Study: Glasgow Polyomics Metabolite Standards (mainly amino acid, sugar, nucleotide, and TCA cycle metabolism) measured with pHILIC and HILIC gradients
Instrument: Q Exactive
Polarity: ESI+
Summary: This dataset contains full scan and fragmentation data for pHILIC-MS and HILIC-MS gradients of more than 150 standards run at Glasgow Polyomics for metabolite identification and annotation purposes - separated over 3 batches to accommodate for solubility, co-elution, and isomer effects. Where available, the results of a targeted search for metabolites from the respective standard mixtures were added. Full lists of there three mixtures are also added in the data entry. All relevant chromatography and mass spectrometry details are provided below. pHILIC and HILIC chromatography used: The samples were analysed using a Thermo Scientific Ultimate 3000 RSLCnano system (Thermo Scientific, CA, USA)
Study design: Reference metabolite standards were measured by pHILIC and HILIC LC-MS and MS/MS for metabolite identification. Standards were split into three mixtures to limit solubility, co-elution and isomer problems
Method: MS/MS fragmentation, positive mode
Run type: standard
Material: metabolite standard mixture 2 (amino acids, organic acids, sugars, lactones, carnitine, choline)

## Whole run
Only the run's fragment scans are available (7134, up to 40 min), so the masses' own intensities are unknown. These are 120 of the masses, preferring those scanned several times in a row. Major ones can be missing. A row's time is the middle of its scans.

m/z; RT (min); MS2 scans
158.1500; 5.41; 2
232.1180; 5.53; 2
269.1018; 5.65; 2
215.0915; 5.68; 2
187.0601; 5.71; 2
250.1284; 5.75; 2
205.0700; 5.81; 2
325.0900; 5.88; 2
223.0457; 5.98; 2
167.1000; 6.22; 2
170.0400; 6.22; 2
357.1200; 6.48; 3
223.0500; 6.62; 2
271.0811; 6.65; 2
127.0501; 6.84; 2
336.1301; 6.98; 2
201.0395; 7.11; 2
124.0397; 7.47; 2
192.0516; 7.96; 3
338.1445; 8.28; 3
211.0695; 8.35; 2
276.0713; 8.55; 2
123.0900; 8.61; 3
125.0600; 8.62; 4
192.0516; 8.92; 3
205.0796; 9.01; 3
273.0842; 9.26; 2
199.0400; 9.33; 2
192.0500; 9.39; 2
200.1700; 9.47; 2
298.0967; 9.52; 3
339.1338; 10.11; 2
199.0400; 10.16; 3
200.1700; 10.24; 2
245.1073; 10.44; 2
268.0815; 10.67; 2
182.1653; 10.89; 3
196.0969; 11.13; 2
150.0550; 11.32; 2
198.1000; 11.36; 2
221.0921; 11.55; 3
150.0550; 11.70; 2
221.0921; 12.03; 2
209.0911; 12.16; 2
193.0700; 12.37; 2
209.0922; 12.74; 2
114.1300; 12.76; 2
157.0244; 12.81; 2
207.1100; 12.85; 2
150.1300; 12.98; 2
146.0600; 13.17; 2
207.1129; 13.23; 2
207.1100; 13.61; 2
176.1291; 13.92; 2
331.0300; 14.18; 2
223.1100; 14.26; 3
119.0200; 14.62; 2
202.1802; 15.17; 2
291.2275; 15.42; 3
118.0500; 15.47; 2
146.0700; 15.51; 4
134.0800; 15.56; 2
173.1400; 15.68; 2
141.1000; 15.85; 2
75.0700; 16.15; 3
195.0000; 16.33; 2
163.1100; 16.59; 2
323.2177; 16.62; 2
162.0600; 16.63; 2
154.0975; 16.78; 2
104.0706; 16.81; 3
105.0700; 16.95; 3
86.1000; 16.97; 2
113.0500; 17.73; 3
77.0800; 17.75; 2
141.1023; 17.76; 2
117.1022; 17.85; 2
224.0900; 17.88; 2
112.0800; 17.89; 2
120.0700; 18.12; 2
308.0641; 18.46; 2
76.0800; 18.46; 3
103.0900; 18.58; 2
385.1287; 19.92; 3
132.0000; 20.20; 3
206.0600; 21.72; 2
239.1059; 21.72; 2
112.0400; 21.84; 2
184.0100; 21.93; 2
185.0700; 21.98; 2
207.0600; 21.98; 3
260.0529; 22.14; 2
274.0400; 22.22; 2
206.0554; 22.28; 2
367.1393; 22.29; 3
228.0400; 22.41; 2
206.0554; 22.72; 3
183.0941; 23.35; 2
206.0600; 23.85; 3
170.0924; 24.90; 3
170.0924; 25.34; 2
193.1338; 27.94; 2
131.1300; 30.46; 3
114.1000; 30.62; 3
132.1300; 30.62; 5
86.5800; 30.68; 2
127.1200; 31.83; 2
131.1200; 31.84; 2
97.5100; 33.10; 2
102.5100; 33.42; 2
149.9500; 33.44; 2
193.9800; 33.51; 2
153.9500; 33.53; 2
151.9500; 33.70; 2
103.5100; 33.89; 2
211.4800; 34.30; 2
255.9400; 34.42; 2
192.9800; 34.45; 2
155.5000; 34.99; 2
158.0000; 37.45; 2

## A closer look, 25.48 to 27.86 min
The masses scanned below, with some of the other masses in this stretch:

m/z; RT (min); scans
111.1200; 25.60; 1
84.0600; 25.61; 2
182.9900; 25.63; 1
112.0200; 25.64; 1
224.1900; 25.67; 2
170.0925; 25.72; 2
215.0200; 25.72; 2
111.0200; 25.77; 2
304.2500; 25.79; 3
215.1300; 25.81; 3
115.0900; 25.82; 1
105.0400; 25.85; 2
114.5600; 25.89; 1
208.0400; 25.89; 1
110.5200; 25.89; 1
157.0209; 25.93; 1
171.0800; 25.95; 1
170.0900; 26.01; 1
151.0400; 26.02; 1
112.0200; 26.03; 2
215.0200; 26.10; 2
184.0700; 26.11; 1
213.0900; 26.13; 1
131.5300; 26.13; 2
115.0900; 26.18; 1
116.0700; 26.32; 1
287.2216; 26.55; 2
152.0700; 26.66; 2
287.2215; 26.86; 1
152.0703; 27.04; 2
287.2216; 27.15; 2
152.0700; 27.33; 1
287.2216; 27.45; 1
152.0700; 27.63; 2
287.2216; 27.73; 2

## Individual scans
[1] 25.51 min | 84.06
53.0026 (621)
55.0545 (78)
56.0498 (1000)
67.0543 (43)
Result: No formula scored well. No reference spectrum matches.

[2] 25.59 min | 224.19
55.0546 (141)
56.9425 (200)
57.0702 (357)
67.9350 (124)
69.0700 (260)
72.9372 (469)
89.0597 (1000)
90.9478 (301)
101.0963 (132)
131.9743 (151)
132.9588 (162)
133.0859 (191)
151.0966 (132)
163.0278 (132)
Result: No formula scored well. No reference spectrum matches.

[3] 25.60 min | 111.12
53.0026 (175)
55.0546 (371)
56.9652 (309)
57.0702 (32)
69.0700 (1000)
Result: No formula scored well. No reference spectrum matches.

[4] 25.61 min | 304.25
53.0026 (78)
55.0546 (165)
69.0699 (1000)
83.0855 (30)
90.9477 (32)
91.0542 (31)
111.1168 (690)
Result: By mass alone: 111.1168 C8H15+, 69.0699 C5H9+, 55.0546 C4H7+. No formula scored well. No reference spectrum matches.

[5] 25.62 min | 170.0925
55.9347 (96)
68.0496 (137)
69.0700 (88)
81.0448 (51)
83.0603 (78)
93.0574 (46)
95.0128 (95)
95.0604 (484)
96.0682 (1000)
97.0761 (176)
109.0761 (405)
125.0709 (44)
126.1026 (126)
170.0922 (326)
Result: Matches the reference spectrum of 3-methylhistidine. Formula C7H11N3O2, ion [M+H]+, structure Cn1cncc1CC(N)C(=O)O. The spectrum does not separate it from 1-Methyl-L-histidine (Cn1cnc(CC(N)C(=O)O)c1).
Peak formulas, by exact mass:
- 170.0922 C7H12N3O2+ (precursor)
- 126.1026 C6H12N3+ loss of CO2
- 125.0709 C6H9N2O+ loss of CH3NO
- 109.0761 C6H9N2+ loss of CH3NO2
- 97.0761 C5H9N2+ loss of C2H3NO2
- 95.0604 C5H7N2+ loss of C2H5NO2
- 83.0603 C4H7N2+ loss of C3H5NO2
- 81.0448 C4H5N2+ loss of C3H7NO2
- 68.0496 C4H6N+

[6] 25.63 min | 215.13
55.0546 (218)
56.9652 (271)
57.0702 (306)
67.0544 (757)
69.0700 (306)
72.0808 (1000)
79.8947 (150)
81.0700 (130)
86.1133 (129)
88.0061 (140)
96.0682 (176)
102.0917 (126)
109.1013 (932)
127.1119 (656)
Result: By mass alone: 109.1013 C8H13+, 81.0700 C6H9+, 72.0808 C4H10N+, 69.0700 C5H9+, 67.0544 C5H7+, 57.0702 C4H9+, 55.0546 C4H7+. No formula scored well. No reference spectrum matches.

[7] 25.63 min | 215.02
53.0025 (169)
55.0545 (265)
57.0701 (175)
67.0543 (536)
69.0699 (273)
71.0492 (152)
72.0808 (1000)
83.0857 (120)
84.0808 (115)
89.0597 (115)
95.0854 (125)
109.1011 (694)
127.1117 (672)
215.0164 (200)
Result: By mass alone: 89.0597 C4H9O2+, 71.0492 C4H7O+, 67.0543 C5H7+, 55.0545 C4H7+. No formula scored well. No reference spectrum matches.

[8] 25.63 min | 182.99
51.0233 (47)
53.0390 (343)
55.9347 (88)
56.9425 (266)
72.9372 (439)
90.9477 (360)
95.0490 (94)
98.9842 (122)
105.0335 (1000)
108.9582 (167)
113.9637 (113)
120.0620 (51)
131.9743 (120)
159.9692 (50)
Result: Reads as inorganic or metal-containing ion.

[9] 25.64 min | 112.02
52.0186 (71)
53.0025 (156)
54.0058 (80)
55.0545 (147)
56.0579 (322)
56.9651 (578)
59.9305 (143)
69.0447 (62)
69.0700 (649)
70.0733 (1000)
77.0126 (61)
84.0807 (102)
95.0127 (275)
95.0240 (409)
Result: By mass alone: 52.0186 C3H2N+. No formula scored well. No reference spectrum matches.

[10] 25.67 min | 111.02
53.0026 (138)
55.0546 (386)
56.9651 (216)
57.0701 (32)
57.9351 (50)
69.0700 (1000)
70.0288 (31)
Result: No formula scored well. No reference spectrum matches.

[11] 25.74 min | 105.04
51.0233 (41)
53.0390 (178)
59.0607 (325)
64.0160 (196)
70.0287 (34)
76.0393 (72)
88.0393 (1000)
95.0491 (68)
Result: No formula scored well. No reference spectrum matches.

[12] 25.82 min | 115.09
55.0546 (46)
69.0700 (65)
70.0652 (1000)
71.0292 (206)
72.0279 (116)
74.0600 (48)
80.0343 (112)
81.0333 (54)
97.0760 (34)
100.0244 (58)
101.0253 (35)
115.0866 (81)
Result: No formula scored well. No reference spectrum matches.

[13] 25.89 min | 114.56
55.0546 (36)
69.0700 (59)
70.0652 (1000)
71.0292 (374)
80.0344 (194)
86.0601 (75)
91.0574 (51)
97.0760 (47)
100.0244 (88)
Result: No formula scored well. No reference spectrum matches.

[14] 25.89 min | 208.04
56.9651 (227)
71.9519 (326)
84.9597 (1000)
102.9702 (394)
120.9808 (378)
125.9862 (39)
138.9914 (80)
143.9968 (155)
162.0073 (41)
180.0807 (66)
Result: Reads as inorganic or metal-containing ion.

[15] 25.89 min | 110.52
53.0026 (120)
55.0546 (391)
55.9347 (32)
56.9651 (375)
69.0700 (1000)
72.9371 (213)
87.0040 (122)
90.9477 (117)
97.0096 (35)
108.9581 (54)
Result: No formula scored well. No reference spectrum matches.

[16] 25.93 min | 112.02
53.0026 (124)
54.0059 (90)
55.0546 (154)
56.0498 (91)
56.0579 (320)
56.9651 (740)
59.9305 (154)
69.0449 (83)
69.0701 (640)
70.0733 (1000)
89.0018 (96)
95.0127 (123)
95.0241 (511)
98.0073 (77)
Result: No formula scored well. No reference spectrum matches.

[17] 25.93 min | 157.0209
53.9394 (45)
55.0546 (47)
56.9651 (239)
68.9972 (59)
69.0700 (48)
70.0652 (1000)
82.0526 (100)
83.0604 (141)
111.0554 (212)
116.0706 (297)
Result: No formula scored well. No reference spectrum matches.

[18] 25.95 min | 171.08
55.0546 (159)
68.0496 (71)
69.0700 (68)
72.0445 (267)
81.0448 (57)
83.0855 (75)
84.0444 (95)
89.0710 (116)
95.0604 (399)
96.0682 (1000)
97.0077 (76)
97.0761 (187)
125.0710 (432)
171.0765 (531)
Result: By mass alone: 83.0855 C6H11+, 69.0700 C5H9+, 55.0546 C4H7+. No formula scored well. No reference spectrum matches.

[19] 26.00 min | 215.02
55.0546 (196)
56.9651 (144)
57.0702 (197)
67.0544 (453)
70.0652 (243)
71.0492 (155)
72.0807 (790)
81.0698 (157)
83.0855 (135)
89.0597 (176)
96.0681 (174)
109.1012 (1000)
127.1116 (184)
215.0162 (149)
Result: By mass alone: 71.0492 C4H7O+, 67.0544 C5H7+, 55.0546 C4H7+. No formula scored well. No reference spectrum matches.

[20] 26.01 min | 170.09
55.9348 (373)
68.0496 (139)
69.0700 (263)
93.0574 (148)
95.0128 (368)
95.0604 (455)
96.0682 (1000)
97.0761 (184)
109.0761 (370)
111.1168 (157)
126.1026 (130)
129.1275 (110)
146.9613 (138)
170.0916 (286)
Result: No formula scored well. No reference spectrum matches.

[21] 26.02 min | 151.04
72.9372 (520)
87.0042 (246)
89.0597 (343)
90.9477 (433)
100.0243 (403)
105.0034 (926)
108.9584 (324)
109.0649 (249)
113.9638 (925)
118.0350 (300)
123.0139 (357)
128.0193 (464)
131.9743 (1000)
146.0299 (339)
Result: By mass alone: 89.0597 C4H9O2+. Possible markers: 89.0597 (polyethylene glycol unit). No formula scored well. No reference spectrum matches.

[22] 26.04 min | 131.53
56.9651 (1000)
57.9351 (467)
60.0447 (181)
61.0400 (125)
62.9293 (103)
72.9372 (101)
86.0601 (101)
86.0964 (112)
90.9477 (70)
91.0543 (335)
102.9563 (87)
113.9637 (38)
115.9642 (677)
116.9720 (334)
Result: Reads as inorganic or metal-containing ion.

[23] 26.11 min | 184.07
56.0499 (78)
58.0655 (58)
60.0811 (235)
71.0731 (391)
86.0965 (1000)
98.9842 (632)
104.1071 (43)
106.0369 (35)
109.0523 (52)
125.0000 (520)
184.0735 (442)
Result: By mass alone: 60.0811 C3H10N+, 58.0655 C3H8N+, 56.0499 C3H6N+. No formula scored well. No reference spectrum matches.

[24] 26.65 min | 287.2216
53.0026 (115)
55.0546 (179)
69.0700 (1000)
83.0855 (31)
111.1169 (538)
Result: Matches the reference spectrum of 2,2,4-Trimethyl-1,3-pentadienol diisobutyrate. Formula C16H30O4, ion [M+H]+, structure C(=O)(OC(C(C)C)C(C)(C)COC(=O)C(C)C)C(C)C.
Peak formulas, by exact mass:
- 111.1169 C8H15+
- 83.0855 C6H11+
- 69.0700 C5H9+
- 55.0546 C4H7+

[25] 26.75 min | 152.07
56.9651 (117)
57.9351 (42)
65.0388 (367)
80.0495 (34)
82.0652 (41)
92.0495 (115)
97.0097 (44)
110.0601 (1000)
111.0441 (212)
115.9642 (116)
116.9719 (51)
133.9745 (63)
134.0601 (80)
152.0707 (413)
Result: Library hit: 2-Acetamidophenol; C8H9NO2; [M+H]+; CC(=O)Nc1ccccc1O. Ambiguous: Acetaminophen (CC(=O)Nc1ccc(O)cc1) fits too.
Peak formulas, by exact mass:
- 152.0707 C8H10NO2+ (precursor)
- 134.0601 C8H8NO+ loss of H2O
- 111.0441 C6H7O2+ loss of C2H3N
- 110.0601 C6H8NO+ loss of C2H2O
- 92.0495 C6H6N+ loss of C2H4O2
- 82.0652 C5H8N+ loss of C3H2O2
- 80.0495 C5H6N+ loss of C3H4O2
- 65.0388 C5H5+ loss of C3H5NO2

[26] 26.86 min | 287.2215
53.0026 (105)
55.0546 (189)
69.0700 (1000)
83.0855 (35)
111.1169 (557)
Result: 2,2,4-Trimethyl-1,3-pentadienol diisobutyrate, C16H30O4, [M+H]+, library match (level 2). SMILES C(OC(=O)C(C)C)(C(C)C)C(C)(C)COC(=O)C(C)C.
Peak formulas, by exact mass:
- 111.1169 C8H15+
- 83.0855 C6H11+
- 69.0700 C5H9+
- 55.0546 C4H7+

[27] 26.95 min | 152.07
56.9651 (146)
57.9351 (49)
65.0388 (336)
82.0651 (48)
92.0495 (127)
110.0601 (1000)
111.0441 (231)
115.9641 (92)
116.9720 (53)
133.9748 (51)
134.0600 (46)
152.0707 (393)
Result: Putatively 2-Acetamidophenol (C8H9NO2, [M+H]+): CC(=O)Nc1ccccc1O Could also be Acetaminophen (CC(=O)Nc1ccc(O)cc1).
Peak formulas, by exact mass:
- 152.0707 C8H10NO2+ (precursor)
- 134.0600 C8H8NO+ loss of H2O
- 111.0441 C6H7O2+ loss of C2H3N
- 110.0601 C6H8NO+ loss of C2H2O
- 92.0495 C6H6N+ loss of C2H4O2
- 82.0651 C5H8N+ loss of C3H2O2
- 65.0388 C5H5+ loss of C3H5NO2

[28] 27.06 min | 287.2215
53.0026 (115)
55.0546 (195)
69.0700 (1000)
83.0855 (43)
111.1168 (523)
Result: [M+H]+ of 2,2,4-Trimethyl-1,3-pentadienol diisobutyrate (C16H30O4); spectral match. CC(C)C(=O)OCC(C)(C)C(OC(=O)C(C)C)C(C)C.
Peak formulas, by exact mass:
- 111.1168 C8H15+
- 83.0855 C6H11+
- 69.0700 C5H9+
- 55.0546 C4H7+

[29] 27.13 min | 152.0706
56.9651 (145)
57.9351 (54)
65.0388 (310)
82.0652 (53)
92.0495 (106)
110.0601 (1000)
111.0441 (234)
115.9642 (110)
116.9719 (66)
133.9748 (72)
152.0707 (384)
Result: Level 2: 2-Acetamidophenol | C8H9NO2 | [M+H]+ | CC(=O)Nc1ccccc1O Ambiguous: Acetaminophen (CC(=O)Nc1ccc(O)cc1) fits too.
Peak formulas, by exact mass:
- 152.0707 C8H10NO2+ (precursor)
- 111.0441 C6H7O2+ loss of C2H3N
- 110.0601 C6H8NO+ loss of C2H2O
- 92.0495 C6H6N+ loss of C2H4O2
- 82.0652 C5H8N+ loss of C3H2O2
- 65.0388 C5H5+ loss of C3H5NO2

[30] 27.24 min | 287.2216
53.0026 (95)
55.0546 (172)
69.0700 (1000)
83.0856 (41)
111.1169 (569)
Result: Neutral formula C16H30O4 ([M+H]+); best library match 2,2,4-Trimethyl-1,3-pentadienol diisobutyrate, SMILES CC(C)C(=O)OCC(C)(C)C(OC(=O)C(C)C)C(C)C. Stereochemistry is not determined.
Peak formulas, by exact mass:
- 111.1169 C8H15+
- 83.0856 C6H11+
- 69.0700 C5H9+
- 55.0546 C4H7+

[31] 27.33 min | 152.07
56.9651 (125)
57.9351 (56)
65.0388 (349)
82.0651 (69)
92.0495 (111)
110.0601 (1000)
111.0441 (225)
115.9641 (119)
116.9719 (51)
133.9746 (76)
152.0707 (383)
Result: Neutral formula C8H9NO2 ([M+H]+); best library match 2-Acetamidophenol, SMILES Oc1ccccc1NC(C)=O. Alternative with the same formula: Acetaminophen (CC(=O)Nc1ccc(O)cc1).
Peak formulas, by exact mass:
- 152.0707 C8H10NO2+ (precursor)
- 111.0441 C6H7O2+ loss of C2H3N
- 110.0601 C6H8NO+ loss of C2H2O
- 92.0495 C6H6N+ loss of C2H4O2
- 82.0651 C5H8N+ loss of C3H2O2
- 65.0388 C5H5+ loss of C3H5NO2

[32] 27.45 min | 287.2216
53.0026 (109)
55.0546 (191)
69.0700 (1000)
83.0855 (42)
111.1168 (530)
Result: 2,2,4-Trimethyl-1,3-pentadienol diisobutyrate, C16H30O4, [M+H]+, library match (level 2). SMILES CC(C)C(=O)OCC(C)(C)C(OC(=O)C(C)C)C(C)C.
Peak formulas, by exact mass:
- 111.1168 C8H15+
- 83.0855 C6H11+
- 69.0700 C5H9+
- 55.0546 C4H7+

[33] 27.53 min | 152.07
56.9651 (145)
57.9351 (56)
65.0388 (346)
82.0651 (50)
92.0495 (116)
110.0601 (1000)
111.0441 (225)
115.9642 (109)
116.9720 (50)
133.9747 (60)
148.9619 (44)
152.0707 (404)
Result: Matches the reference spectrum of 2-Acetamidophenol. Formula C8H9NO2, ion [M+H]+, structure CC(=O)Nc1ccccc1O. The isomer 3-Acetamidophenol (CC(=O)Nc1cccc(O)c1) fits about as well.
Peak formulas, by exact mass:
- 152.0707 C8H10NO2+ (precursor)
- 111.0441 C6H7O2+ loss of C2H3N
- 110.0601 C6H8NO+ loss of C2H2O
- 92.0495 C6H6N+ loss of C2H4O2
- 82.0651 C5H8N+ loss of C3H2O2
- 65.0388 C5H5+ loss of C3H5NO2

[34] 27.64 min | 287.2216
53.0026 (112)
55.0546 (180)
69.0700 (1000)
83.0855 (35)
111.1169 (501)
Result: [M+H]+ of 2,2,4-Trimethyl-1,3-pentadienol diisobutyrate (C16H30O4); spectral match. CC(C)C(=O)OCC(C)(C)C(OC(=O)C(C)C)C(C)C.
Peak formulas, by exact mass:
- 111.1169 C8H15+
- 83.0855 C6H11+
- 69.0700 C5H9+
- 55.0546 C4H7+

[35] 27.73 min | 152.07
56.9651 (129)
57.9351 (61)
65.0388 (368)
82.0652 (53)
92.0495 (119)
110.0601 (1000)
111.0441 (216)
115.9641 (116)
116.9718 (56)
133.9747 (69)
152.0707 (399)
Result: 2-Acetamidophenol, C8H9NO2, [M+H]+, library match (level 2). SMILES CC(=O)Nc1ccccc1O The spectrum does not separate it from 3-Acetamidophenol (CC(=O)Nc1cccc(O)c1).
Peak formulas, by exact mass:
- 152.0707 C8H10NO2+ (precursor)
- 111.0441 C6H7O2+ loss of C2H3N
- 110.0601 C6H8NO+ loss of C2H2O
- 92.0495 C6H6N+ loss of C2H4O2
- 82.0652 C5H8N+ loss of C3H2O2
- 65.0388 C5H5+ loss of C3H5NO2

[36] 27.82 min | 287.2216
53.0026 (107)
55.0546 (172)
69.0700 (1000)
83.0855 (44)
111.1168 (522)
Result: Putatively 2,2,4-Trimethyl-1,3-pentadienol diisobutyrate (C16H30O4, [M+H]+): CC(C)C(=O)OCC(C)(C)C(OC(=O)C(C)C)C(C)C.
Peak formulas, by exact mass:
- 111.1168 C8H15+
- 83.0855 C6H11+
- 69.0700 C5H9+
- 55.0546 C4H7+

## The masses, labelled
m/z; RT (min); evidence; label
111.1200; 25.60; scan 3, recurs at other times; unknown (perhaps background, or a peak's tail)
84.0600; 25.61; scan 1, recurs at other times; unknown (perhaps background, or a peak's tail)
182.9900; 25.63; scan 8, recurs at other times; probably an inorganic or metal-containing ion (perhaps background, or a peak's tail)
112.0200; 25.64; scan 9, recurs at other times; unknown (perhaps background, or a peak's tail)
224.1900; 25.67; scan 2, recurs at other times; unknown (perhaps background, or a peak's tail)
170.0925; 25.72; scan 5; putatively 3-methylhistidine or an isomer, C7H11N3O2 [M+H]+
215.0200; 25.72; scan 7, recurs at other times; unknown (perhaps background, or a peak's tail)
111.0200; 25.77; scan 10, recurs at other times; unknown (perhaps background, or a peak's tail)
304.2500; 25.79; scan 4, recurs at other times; unknown (perhaps background, or a peak's tail)
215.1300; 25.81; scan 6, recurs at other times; unknown (perhaps background, or a peak's tail)
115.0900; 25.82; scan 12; unknown
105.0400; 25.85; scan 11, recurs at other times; unknown (perhaps background, or a peak's tail)
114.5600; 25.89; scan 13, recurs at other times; unknown (perhaps background, or a peak's tail)
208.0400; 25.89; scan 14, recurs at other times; probably an inorganic or metal-containing ion (perhaps background, or a peak's tail)
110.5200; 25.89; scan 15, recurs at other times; unknown (perhaps background, or a peak's tail)
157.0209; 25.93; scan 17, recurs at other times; unknown (perhaps background, or a peak's tail)
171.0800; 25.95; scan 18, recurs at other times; unknown (perhaps background, or a peak's tail)
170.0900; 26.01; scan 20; unknown
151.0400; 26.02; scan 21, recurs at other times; unknown (perhaps background, or a peak's tail)
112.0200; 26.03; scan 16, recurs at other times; unknown (perhaps background, or a peak's tail)
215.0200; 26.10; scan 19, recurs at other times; unknown (perhaps background, or a peak's tail)
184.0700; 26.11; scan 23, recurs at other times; unknown (perhaps background, or a peak's tail)
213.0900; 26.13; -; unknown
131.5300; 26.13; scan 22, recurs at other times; probably an inorganic or metal-containing ion (perhaps background, or a peak's tail)
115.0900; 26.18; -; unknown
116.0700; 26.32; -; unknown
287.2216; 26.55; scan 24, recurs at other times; putatively 2,2,4-Trimethyl-1,3-pentadienol diisobutyrate, C16H30O4 [M+H]+, usually a lab contaminant (perhaps background, or a peak's tail)
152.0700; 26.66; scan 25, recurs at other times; putatively 2-Acetamidophenol or an isomer, C8H9NO2 [M+H]+ (perhaps background, or a peak's tail)
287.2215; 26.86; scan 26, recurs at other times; putatively 2,2,4-Trimethyl-1,3-pentadienol diisobutyrate, C16H30O4 [M+H]+, usually a lab contaminant (perhaps background, or a peak's tail)
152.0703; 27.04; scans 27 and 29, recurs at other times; putatively 2-Acetamidophenol or an isomer, C8H9NO2 [M+H]+ (perhaps background, or a peak's tail)
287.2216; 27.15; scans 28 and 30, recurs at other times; putatively 2,2,4-Trimethyl-1,3-pentadienol diisobutyrate, C16H30O4 [M+H]+, usually a lab contaminant (perhaps background, or a peak's tail)
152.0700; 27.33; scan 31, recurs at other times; putatively 2-Acetamidophenol or an isomer, C8H9NO2 [M+H]+ (perhaps background, or a peak's tail)
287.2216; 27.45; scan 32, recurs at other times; putatively 2,2,4-Trimethyl-1,3-pentadienol diisobutyrate, C16H30O4 [M+H]+, usually a lab contaminant (perhaps background, or a peak's tail)
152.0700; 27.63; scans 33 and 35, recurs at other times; putatively 2-Acetamidophenol or an isomer, C8H9NO2 [M+H]+ (perhaps background, or a peak's tail)
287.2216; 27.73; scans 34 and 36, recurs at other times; putatively 2,2,4-Trimethyl-1,3-pentadienol diisobutyrate, C16H30O4 [M+H]+, usually a lab contaminant (perhaps background, or a peak's tail)